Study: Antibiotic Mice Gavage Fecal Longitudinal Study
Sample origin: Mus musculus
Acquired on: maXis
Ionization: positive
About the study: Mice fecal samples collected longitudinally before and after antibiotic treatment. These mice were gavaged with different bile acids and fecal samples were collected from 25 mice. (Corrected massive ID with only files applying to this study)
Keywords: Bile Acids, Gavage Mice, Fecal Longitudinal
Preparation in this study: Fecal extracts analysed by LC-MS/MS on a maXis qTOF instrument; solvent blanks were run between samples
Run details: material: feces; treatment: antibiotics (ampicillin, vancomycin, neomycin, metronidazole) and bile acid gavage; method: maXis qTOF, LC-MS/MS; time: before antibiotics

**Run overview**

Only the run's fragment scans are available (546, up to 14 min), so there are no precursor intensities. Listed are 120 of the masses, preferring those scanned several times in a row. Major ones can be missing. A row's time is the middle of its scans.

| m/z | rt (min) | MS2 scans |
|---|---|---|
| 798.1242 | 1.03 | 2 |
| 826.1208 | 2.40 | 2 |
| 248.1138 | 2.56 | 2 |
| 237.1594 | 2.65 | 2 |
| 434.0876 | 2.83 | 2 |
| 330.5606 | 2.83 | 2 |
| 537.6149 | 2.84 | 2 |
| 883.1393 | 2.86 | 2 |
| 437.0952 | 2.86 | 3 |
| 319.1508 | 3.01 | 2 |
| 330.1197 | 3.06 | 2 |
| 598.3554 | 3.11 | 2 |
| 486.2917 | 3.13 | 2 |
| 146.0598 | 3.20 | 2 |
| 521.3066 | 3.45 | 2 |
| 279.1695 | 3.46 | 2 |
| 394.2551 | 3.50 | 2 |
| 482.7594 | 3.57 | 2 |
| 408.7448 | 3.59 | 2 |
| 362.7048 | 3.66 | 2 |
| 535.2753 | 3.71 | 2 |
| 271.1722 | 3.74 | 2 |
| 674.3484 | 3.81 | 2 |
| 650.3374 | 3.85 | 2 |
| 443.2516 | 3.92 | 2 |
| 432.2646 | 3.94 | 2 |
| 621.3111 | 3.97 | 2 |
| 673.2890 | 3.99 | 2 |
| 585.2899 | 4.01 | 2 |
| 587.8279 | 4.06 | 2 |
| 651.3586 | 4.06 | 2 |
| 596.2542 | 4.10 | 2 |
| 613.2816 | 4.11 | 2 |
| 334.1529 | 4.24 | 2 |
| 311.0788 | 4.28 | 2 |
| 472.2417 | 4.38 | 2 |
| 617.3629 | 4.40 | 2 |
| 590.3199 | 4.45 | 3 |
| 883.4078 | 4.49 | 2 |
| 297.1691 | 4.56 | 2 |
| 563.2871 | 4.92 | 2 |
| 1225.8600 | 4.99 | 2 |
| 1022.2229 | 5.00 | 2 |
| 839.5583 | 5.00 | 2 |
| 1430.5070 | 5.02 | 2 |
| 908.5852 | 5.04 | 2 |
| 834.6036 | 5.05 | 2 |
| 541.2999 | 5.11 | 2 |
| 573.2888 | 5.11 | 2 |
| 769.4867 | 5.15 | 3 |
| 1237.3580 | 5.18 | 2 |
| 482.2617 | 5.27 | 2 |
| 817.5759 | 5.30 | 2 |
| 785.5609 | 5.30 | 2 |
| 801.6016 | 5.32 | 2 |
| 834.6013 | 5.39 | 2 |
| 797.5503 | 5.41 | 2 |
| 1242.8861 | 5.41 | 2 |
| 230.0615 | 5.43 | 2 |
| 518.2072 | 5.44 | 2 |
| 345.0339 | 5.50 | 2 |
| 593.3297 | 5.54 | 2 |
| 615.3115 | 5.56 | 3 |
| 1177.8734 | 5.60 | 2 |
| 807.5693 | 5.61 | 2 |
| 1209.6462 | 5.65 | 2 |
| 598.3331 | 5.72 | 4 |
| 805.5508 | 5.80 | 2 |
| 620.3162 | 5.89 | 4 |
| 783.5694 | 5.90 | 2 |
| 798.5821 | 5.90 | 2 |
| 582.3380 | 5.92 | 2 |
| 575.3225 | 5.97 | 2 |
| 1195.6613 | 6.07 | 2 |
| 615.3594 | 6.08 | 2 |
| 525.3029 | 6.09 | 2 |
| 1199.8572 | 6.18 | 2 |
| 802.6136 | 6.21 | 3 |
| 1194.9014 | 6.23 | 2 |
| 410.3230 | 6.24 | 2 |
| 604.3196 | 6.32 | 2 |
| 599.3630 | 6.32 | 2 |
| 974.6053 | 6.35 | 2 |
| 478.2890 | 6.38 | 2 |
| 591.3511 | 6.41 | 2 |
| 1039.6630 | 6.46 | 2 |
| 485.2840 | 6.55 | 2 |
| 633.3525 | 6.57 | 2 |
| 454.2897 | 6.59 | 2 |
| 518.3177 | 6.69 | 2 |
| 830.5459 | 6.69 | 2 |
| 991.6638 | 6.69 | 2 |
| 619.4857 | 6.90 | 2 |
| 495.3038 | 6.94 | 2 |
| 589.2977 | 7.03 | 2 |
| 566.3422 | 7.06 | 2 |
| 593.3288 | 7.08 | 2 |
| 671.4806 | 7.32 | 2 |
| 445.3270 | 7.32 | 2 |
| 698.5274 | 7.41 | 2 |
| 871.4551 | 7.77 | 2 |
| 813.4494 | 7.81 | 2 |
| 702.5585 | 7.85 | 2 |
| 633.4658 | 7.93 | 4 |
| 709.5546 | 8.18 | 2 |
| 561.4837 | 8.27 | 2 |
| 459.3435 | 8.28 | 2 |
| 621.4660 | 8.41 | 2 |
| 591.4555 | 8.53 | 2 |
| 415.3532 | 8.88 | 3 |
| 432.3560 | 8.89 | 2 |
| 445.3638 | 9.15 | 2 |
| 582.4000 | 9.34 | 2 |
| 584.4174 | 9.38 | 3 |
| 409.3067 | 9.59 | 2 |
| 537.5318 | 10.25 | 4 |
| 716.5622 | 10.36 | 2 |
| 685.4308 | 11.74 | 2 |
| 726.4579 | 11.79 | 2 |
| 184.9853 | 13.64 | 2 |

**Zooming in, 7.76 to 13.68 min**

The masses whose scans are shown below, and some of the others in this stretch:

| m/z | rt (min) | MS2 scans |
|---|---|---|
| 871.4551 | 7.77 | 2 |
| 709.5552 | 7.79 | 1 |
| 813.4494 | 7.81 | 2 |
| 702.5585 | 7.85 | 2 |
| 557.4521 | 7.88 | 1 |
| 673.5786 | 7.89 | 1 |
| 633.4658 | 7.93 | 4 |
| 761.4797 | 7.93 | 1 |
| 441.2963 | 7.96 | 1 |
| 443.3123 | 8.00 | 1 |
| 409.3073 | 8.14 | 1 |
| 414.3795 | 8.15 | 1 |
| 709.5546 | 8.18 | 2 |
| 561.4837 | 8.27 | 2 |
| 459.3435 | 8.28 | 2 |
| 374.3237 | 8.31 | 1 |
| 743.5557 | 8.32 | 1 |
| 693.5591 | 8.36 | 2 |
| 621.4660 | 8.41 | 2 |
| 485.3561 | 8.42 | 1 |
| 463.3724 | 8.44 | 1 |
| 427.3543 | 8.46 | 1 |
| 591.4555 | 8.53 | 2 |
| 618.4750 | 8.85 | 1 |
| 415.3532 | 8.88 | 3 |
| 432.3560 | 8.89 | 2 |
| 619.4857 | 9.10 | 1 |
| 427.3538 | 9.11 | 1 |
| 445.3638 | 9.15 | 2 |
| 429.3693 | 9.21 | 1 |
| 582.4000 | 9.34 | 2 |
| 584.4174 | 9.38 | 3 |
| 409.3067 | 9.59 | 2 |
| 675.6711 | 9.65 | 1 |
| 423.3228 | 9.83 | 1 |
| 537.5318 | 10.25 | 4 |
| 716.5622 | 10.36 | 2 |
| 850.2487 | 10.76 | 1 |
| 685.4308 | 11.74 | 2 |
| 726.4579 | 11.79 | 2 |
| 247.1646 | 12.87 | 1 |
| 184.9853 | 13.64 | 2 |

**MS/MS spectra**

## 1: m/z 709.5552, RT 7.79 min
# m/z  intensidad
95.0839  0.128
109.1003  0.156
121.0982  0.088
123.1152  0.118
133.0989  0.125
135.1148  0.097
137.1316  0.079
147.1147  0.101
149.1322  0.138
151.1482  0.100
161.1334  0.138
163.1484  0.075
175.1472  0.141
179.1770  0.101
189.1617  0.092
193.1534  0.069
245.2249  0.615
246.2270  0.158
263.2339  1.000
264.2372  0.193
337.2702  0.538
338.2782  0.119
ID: By mass alone: 163.1484 C12H19+, 151.1482 C11H19+, 149.1322 C11H17+, 137.1316 C10H17+, 109.1003 C8H13+.

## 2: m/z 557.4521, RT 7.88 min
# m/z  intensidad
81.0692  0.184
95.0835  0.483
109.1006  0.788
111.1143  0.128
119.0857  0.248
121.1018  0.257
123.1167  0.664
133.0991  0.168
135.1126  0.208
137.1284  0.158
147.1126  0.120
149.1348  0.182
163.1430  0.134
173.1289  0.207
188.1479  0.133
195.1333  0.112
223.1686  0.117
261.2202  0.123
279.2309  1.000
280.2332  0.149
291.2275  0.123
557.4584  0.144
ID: Ion formula probably C36H61O4+. A better scan would help confirm this.
Peak formulas, by exact mass: 81.0692 C6H9+; 109.1006 C8H13+; 119.0857 C9H11+; 121.1018 C9H13+; 123.1167 C9H15+; 223.1686 C14H23O2+; 261.2202 C18H29O+; 279.2309 C18H31O2+; 557.4584 C36H61O4+ (precursor)

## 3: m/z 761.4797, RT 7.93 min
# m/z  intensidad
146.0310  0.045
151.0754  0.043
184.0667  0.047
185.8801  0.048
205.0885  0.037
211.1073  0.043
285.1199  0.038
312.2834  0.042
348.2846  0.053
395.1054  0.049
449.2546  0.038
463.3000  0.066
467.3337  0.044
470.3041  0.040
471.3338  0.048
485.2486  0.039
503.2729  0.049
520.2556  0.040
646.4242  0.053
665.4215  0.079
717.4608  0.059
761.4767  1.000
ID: Ion C42H66N4NaO7+, likely [M+Na]+ of C42H66N4O7; structure open. This ion alone may not settle the call.
Peak formulas, by exact mass: 151.0754 C9H11O2+; 205.0885 C15H11N+•; 211.1073 C10H15N2O3+; 463.3000 C25H44NaO6+; 520.2556 C28H37N2NaO6+•; 646.4242 C39H56N3O5+; 665.4215 C36H58N4NaO6+; 761.4767 C42H66N4NaO7+ (precursor)

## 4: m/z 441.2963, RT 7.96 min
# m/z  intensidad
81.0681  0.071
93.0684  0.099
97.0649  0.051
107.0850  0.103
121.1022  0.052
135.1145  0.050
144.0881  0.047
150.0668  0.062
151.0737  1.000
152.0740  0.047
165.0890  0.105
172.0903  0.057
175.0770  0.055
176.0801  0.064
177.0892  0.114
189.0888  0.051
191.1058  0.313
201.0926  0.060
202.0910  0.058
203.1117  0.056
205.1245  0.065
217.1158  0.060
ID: The ion is C28H41O4+. A better scan would help confirm this. Some main peaks are unassigned, so the spectrum may be mixed.

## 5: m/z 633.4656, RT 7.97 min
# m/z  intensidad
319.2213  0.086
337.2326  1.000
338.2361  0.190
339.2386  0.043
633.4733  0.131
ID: Ion formula probably C36H66NaO7+.
Ranked candidates for C36H66O7 [M+Na]+: 0.06 CCCCCC=CCC(O)C(O)CCCCCCCC(=O)OC(CCCCCCCC(=O)O)C(O)CC=CCCCCC (in silico); 0.03 CCCCCC=CCC(O)C(O)CCCCCCCC(=O)OC(CC=CCCCCC)C(O)CCCCCCCC(=O)O (in silico); 0.03 CCCCCCC(O)CC=CCCCCCCC(O)C(=O)OC(CCCCCCC=CCC(O)CCCCCC)C(=O)O (in silico); 0.88 not listed
Peak formulas, by exact mass: 337.2326 C18H34NaO4+; 633.4733 C36H66NaO7+ (precursor)

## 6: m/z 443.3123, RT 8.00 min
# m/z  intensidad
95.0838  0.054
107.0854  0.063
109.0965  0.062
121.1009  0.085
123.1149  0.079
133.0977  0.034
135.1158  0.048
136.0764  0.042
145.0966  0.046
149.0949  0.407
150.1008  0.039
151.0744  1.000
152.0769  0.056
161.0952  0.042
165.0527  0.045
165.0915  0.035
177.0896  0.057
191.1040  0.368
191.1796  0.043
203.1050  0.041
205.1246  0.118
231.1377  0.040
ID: [M+H]+ of C28H42O4; a weak lead is CC(=CCCC1(C)CCc2c(C)c(O)cc(C)c2O1)CCC=C(C)CCCC(C)C(=O)O or something close to it. Likely class: Prenol lipids.
Ranked candidates for C28H42O4 [M+H]+: 0.08 CC(=CCCC1(C)CCc2c(C)c(O)cc(C)c2O1)CCC=C(C)CCCC(C)C(=O)O; 0.08 COc1cc(C)c2c(c1)CCC(C)(CCC=C(C)CCC=C(C)CCCC(C)C(=O)O)O2; 0.07 CC(=CCCC1(C)CCc2cc(O)c(C)c(C)c2O1)CCC=C(C)CCCC(C)C(=O)O (in silico); 0.04 COC(=O)C(C)CCCC(C)=CCCC(C)=CCCC1(C)CCc2cc(O)cc(C)c2O1; 0.73 not listed
Peak formulas, by exact mass: 107.0854 C8H11+; 121.1009 C9H13+; 135.1158 C10H15+; 149.0949 C10H13O+; 151.0744 C9H11O2+; 161.0952 C11H13O+; 177.0896 C11H13O2+; 191.1796 C14H23+; 203.1050 C13H15O2+; 231.1377 C15H19O2+

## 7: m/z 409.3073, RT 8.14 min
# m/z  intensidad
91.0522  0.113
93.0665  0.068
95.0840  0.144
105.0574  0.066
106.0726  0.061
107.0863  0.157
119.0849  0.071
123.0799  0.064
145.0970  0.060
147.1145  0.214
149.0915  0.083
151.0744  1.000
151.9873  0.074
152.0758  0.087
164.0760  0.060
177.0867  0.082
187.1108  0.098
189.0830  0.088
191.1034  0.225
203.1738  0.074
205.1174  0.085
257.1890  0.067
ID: By mass alone: 149.0915 C5H13N2O3+, 145.0970 C6H13N2O2+, 119.0849 C9H11+, 107.0863 C8H11+.

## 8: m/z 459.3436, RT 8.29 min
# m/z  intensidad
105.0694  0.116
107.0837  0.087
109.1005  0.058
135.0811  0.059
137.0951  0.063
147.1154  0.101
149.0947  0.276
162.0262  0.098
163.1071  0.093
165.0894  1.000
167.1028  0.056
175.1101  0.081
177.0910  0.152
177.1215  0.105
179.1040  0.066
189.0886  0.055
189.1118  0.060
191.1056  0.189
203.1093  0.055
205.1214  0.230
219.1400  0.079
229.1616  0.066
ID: The ion is C29H47O4+. A better scan would help confirm this. Some main peaks are unassigned, so the spectrum may be mixed.

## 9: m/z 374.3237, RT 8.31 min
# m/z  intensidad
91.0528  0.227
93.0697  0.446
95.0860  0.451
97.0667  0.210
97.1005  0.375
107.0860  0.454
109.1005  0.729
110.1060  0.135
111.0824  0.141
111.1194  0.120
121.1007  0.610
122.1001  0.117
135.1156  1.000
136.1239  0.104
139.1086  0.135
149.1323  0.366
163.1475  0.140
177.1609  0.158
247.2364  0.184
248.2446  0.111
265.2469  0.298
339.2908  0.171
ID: Probably MG 18:1, C21H40O4, as [M+NH4]+.
Peak formulas, by exact mass: 93.0697 C7H9+; 95.0860 C7H11+; 97.1005 C7H13+; 107.0860 C8H11+; 109.1005 C8H13+; 121.1007 C9H13+; 135.1156 C10H15+; 149.1323 C11H17+; 163.1475 C12H19+; 339.2908 C21H39O3+

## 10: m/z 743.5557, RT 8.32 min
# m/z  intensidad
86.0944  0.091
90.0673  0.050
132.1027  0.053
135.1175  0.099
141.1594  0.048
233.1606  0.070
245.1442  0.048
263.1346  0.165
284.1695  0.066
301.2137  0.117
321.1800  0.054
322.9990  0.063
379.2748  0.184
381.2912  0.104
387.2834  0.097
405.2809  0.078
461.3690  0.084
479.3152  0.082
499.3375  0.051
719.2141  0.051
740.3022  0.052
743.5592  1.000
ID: By mass alone: 135.1175 C10H15+, 132.1027 C6H14NO2+.

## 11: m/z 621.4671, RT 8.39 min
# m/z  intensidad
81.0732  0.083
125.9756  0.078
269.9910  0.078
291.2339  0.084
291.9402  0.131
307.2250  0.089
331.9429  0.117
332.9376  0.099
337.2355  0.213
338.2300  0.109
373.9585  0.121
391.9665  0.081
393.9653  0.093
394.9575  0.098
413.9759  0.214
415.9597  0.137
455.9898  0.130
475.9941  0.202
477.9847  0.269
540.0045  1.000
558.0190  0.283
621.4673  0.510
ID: Ion formula probably C35H66NaO7+. A better scan would help confirm this. Some main peaks are unassigned, so the spectrum may be mixed.

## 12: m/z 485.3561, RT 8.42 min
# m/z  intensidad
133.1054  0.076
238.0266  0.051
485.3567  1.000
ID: Ion formula probably C29H50NaO4+. This ion alone may not settle the call.

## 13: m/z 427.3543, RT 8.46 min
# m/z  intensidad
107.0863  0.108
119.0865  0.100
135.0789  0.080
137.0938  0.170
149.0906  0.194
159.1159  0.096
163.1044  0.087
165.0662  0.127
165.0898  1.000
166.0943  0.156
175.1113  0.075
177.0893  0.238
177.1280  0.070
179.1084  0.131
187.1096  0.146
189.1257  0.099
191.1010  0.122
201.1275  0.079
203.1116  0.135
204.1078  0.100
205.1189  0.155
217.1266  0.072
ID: Ion formula probably C29H47O2+. This ion alone may not settle the call.

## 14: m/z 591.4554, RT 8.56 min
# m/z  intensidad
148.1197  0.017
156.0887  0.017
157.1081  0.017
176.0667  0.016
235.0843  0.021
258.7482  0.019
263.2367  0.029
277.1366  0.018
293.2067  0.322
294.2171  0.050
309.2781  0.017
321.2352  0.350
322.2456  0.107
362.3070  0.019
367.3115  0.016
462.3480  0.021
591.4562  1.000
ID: Ion formula probably C34H64NaO6+. A better scan would help confirm this.
Peak formulas, by exact mass: 263.2367 C18H31O+; 293.2067 C16H30NaO3+; 309.2781 C20H37O2+; 591.4562 C34H64NaO6+ (precursor)

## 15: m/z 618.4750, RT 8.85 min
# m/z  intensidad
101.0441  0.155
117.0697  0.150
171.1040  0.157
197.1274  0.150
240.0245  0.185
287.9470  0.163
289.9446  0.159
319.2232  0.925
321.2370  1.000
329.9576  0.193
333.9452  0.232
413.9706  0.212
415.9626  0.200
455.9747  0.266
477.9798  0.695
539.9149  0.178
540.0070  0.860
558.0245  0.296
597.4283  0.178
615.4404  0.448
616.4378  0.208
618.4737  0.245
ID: By mass alone: 117.0697 C9H9+.

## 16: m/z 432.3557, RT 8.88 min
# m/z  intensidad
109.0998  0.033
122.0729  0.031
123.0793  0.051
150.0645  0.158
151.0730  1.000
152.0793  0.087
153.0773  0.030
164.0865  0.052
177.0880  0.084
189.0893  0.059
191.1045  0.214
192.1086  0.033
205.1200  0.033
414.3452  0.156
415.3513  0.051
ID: Precursor loses H2O to 414.3452. Ranked ion formulas (unconfirmed): C26H46N3O2+ 0.21.

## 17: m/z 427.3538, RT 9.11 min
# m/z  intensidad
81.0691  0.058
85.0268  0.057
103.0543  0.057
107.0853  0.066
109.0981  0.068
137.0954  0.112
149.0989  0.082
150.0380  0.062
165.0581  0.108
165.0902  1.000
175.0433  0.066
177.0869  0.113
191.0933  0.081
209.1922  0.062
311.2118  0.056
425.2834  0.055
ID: Ion formula probably C29H47O2+. Likely class: Prenol lipids. A better scan would help confirm this.
Ranked candidates for C29H46O2 [M+H]+: 0.28 CC(C)=CCCC(C)=CCCC(C)CCCC1(C)CCc2c(C)c(O)c(C)c(C)c2O1; 0.05 CC(C)=CCCC(C)=CCCC(C)=CCCC(C)CCc1c(C)c(O)c(C)c(C)c1O; 0.67 not listed
Peak formulas, by exact mass: 81.0691 C6H9+; 103.0543 C8H7+; 107.0853 C8H11+; 137.0954 C9H13O+; 165.0902 C10H13O2+

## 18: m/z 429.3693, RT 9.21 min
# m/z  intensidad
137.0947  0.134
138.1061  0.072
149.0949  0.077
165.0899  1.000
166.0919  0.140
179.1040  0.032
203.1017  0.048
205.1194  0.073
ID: Ranked ion formulas (unconfirmed): C29H49O2+ 0.22; C24H49N2O4+ 0.11.

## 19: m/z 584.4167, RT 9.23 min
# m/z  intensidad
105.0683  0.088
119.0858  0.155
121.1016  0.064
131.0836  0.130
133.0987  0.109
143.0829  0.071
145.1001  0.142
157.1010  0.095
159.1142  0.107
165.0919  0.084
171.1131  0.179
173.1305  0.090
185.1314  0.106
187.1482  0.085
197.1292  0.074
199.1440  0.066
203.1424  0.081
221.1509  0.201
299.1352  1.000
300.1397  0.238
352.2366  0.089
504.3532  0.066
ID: By mass alone: 157.1010 C12H13+, 121.1016 C9H13+, 119.0858 C9H11+.

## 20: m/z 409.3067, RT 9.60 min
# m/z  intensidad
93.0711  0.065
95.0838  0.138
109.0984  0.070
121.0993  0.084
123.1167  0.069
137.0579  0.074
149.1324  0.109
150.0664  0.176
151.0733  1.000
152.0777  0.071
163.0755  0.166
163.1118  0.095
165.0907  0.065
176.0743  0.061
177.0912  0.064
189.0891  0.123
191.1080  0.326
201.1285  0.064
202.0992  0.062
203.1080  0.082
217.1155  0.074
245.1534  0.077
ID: The ion is C28H41O2+. A better scan would help confirm this. Some main peaks are unassigned, so the spectrum may be mixed.

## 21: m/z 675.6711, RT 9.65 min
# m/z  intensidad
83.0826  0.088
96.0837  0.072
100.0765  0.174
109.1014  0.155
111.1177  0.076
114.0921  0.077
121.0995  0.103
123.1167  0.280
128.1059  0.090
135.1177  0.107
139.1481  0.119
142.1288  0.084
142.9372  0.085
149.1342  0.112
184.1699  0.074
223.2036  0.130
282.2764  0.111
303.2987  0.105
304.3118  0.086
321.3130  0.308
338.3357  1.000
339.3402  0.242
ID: By mass alone: 139.1481 C10H19+, 123.1167 C9H15+, 114.0921 C6H12NO+, 111.1177 C8H15+, 109.1014 C8H13+, 100.0765 C5H10NO+.

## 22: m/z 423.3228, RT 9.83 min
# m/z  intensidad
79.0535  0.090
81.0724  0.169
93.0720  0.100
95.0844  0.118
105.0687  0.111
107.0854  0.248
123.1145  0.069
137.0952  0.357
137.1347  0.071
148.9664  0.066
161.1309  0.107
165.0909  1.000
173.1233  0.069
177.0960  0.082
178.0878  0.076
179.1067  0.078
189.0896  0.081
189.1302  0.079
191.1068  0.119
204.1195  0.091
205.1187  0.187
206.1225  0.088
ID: Ion formula probably C27H44NaO2+.
Ranked candidates for C27H44O2 [M+Na]+: 0.47 alfacalcidol, C=C1C(=CC=C2CCCC3(C)C2CCC3C(C)CCCC(C)C)CC(O)CC1O; 0.53 not listed
Peak formulas, by exact mass: 79.0535 C6H7+; 95.0844 C7H11+; 105.0687 C8H9+; 107.0854 C8H11+; 137.0952 C9H13O+; 165.0909 C10H13O2+; 179.1067 C11H15O2+; 189.0896 C12H13O2+; 191.1068 C12H15O2+; 205.1187 C11H18NaO2+

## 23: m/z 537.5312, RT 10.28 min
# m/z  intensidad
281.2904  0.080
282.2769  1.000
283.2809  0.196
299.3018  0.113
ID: Ion C34H69N2O2+, likely [M+H]+ of C34H68N2O2; structure open. A better scan would help confirm this.
Ranked candidates for C34H68N2O2 [M+H]+: 0.36 N-[2-(hexadecanoylamino)ethyl]hexadecanamide, CCCCCCCCCCCCCCCC(=O)NCCNC(=O)CCCCCCCCCCCCCCC; 0.64 not listed
Peak formulas, by exact mass: 282.2769 C18H36NO+

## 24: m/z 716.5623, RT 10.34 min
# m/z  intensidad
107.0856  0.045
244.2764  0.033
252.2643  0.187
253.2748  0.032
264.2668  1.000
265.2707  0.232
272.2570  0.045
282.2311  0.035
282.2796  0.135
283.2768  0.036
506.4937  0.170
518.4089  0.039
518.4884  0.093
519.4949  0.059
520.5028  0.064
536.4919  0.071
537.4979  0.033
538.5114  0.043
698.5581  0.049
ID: A weak lead: HexCer 34:1;O3, C40H77NO9, [M+H]+.
Peak formulas, by exact mass: 107.0856 C8H11+; 264.2668 C18H34N+; 272.2570 C16H34NO2+; 282.2796 C18H36NO+; 506.4937 C33H64NO2+; 519.4949 C38H63+; 698.5581 C40H76NO8+

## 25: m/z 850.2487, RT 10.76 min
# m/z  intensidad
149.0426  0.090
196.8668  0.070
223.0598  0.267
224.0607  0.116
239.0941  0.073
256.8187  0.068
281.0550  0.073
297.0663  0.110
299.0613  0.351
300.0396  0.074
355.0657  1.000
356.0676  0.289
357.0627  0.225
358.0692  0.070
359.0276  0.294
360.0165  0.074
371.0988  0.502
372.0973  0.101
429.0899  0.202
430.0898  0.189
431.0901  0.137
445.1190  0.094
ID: Reads as siloxane background ion.

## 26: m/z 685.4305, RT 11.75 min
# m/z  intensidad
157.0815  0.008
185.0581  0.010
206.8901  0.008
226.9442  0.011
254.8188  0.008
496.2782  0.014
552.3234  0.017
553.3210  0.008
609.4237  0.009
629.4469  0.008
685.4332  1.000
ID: Ion formula probably C42H63NaO4P+. This ion alone may not settle the call.

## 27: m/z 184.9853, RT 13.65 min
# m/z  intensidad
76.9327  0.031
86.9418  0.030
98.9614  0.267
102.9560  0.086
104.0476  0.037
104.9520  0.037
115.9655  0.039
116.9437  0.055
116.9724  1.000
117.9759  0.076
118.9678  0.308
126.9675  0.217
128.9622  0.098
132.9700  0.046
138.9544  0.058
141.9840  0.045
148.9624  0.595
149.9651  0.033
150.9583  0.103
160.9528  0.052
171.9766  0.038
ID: Reads as inorganic or metal-containing ion.

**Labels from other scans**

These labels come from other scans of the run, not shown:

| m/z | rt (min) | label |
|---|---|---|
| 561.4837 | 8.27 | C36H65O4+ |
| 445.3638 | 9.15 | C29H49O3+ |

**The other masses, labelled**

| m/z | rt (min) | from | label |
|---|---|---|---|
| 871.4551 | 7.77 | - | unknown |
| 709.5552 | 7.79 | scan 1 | unknown |
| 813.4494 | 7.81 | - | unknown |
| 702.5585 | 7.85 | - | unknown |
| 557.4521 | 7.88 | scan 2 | tentatively C36H61O4+ |
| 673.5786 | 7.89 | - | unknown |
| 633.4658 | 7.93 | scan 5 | tentatively C36H66NaO7+ |
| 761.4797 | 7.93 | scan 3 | probably C42H66N4O7 [M+Na]+ |
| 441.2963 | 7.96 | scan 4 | probably C28H41O4+ (the spectrum may be mixed) |
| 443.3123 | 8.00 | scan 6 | tentatively CC(=CCCC1(C)CCc2c(C)c(O)cc(C)c2O1)CCC=C(C)CCCC(C)C(=O)O or an isomer, C28H42O4 [M+H]+ |
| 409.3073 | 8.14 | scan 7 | unknown |
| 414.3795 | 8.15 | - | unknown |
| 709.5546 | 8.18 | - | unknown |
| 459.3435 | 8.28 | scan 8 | probably C29H47O4+ (the spectrum may be mixed) |
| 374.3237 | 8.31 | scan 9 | likely MG 18:1, C21H40O4 [M+NH4]+ |
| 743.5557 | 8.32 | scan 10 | unknown |
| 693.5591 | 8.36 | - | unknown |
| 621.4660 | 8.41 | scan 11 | tentatively C35H66NaO7+ (the spectrum may be mixed) |
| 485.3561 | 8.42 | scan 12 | tentatively C29H50NaO4+ |
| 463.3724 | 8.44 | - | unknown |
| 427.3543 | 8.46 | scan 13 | tentatively C29H47O2+ |
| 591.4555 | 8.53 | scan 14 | tentatively C34H64NaO6+ |
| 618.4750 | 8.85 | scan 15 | unknown |
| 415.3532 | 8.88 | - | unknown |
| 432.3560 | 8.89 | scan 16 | unknown |
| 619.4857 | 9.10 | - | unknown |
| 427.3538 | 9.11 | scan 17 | tentatively C29H47O2+ |
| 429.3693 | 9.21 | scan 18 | unknown |
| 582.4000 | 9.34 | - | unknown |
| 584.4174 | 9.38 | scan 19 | unknown |
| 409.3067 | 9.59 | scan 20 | probably C28H41O2+ (the spectrum may be mixed) |
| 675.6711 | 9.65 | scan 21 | unknown |
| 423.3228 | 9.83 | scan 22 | tentatively C27H44NaO2+ |
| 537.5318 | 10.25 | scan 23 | probably C34H68N2O2 [M+H]+ |
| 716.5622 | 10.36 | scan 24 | tentatively HexCer 34:1;O3, C40H77NO9 [M+H]+ |
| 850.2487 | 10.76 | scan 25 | probably a siloxane background ion |
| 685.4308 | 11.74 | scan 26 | tentatively C42H63NaO4P+ |
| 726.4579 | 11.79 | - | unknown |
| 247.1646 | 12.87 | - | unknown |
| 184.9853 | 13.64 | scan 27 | probably an inorganic or metal-containing ion |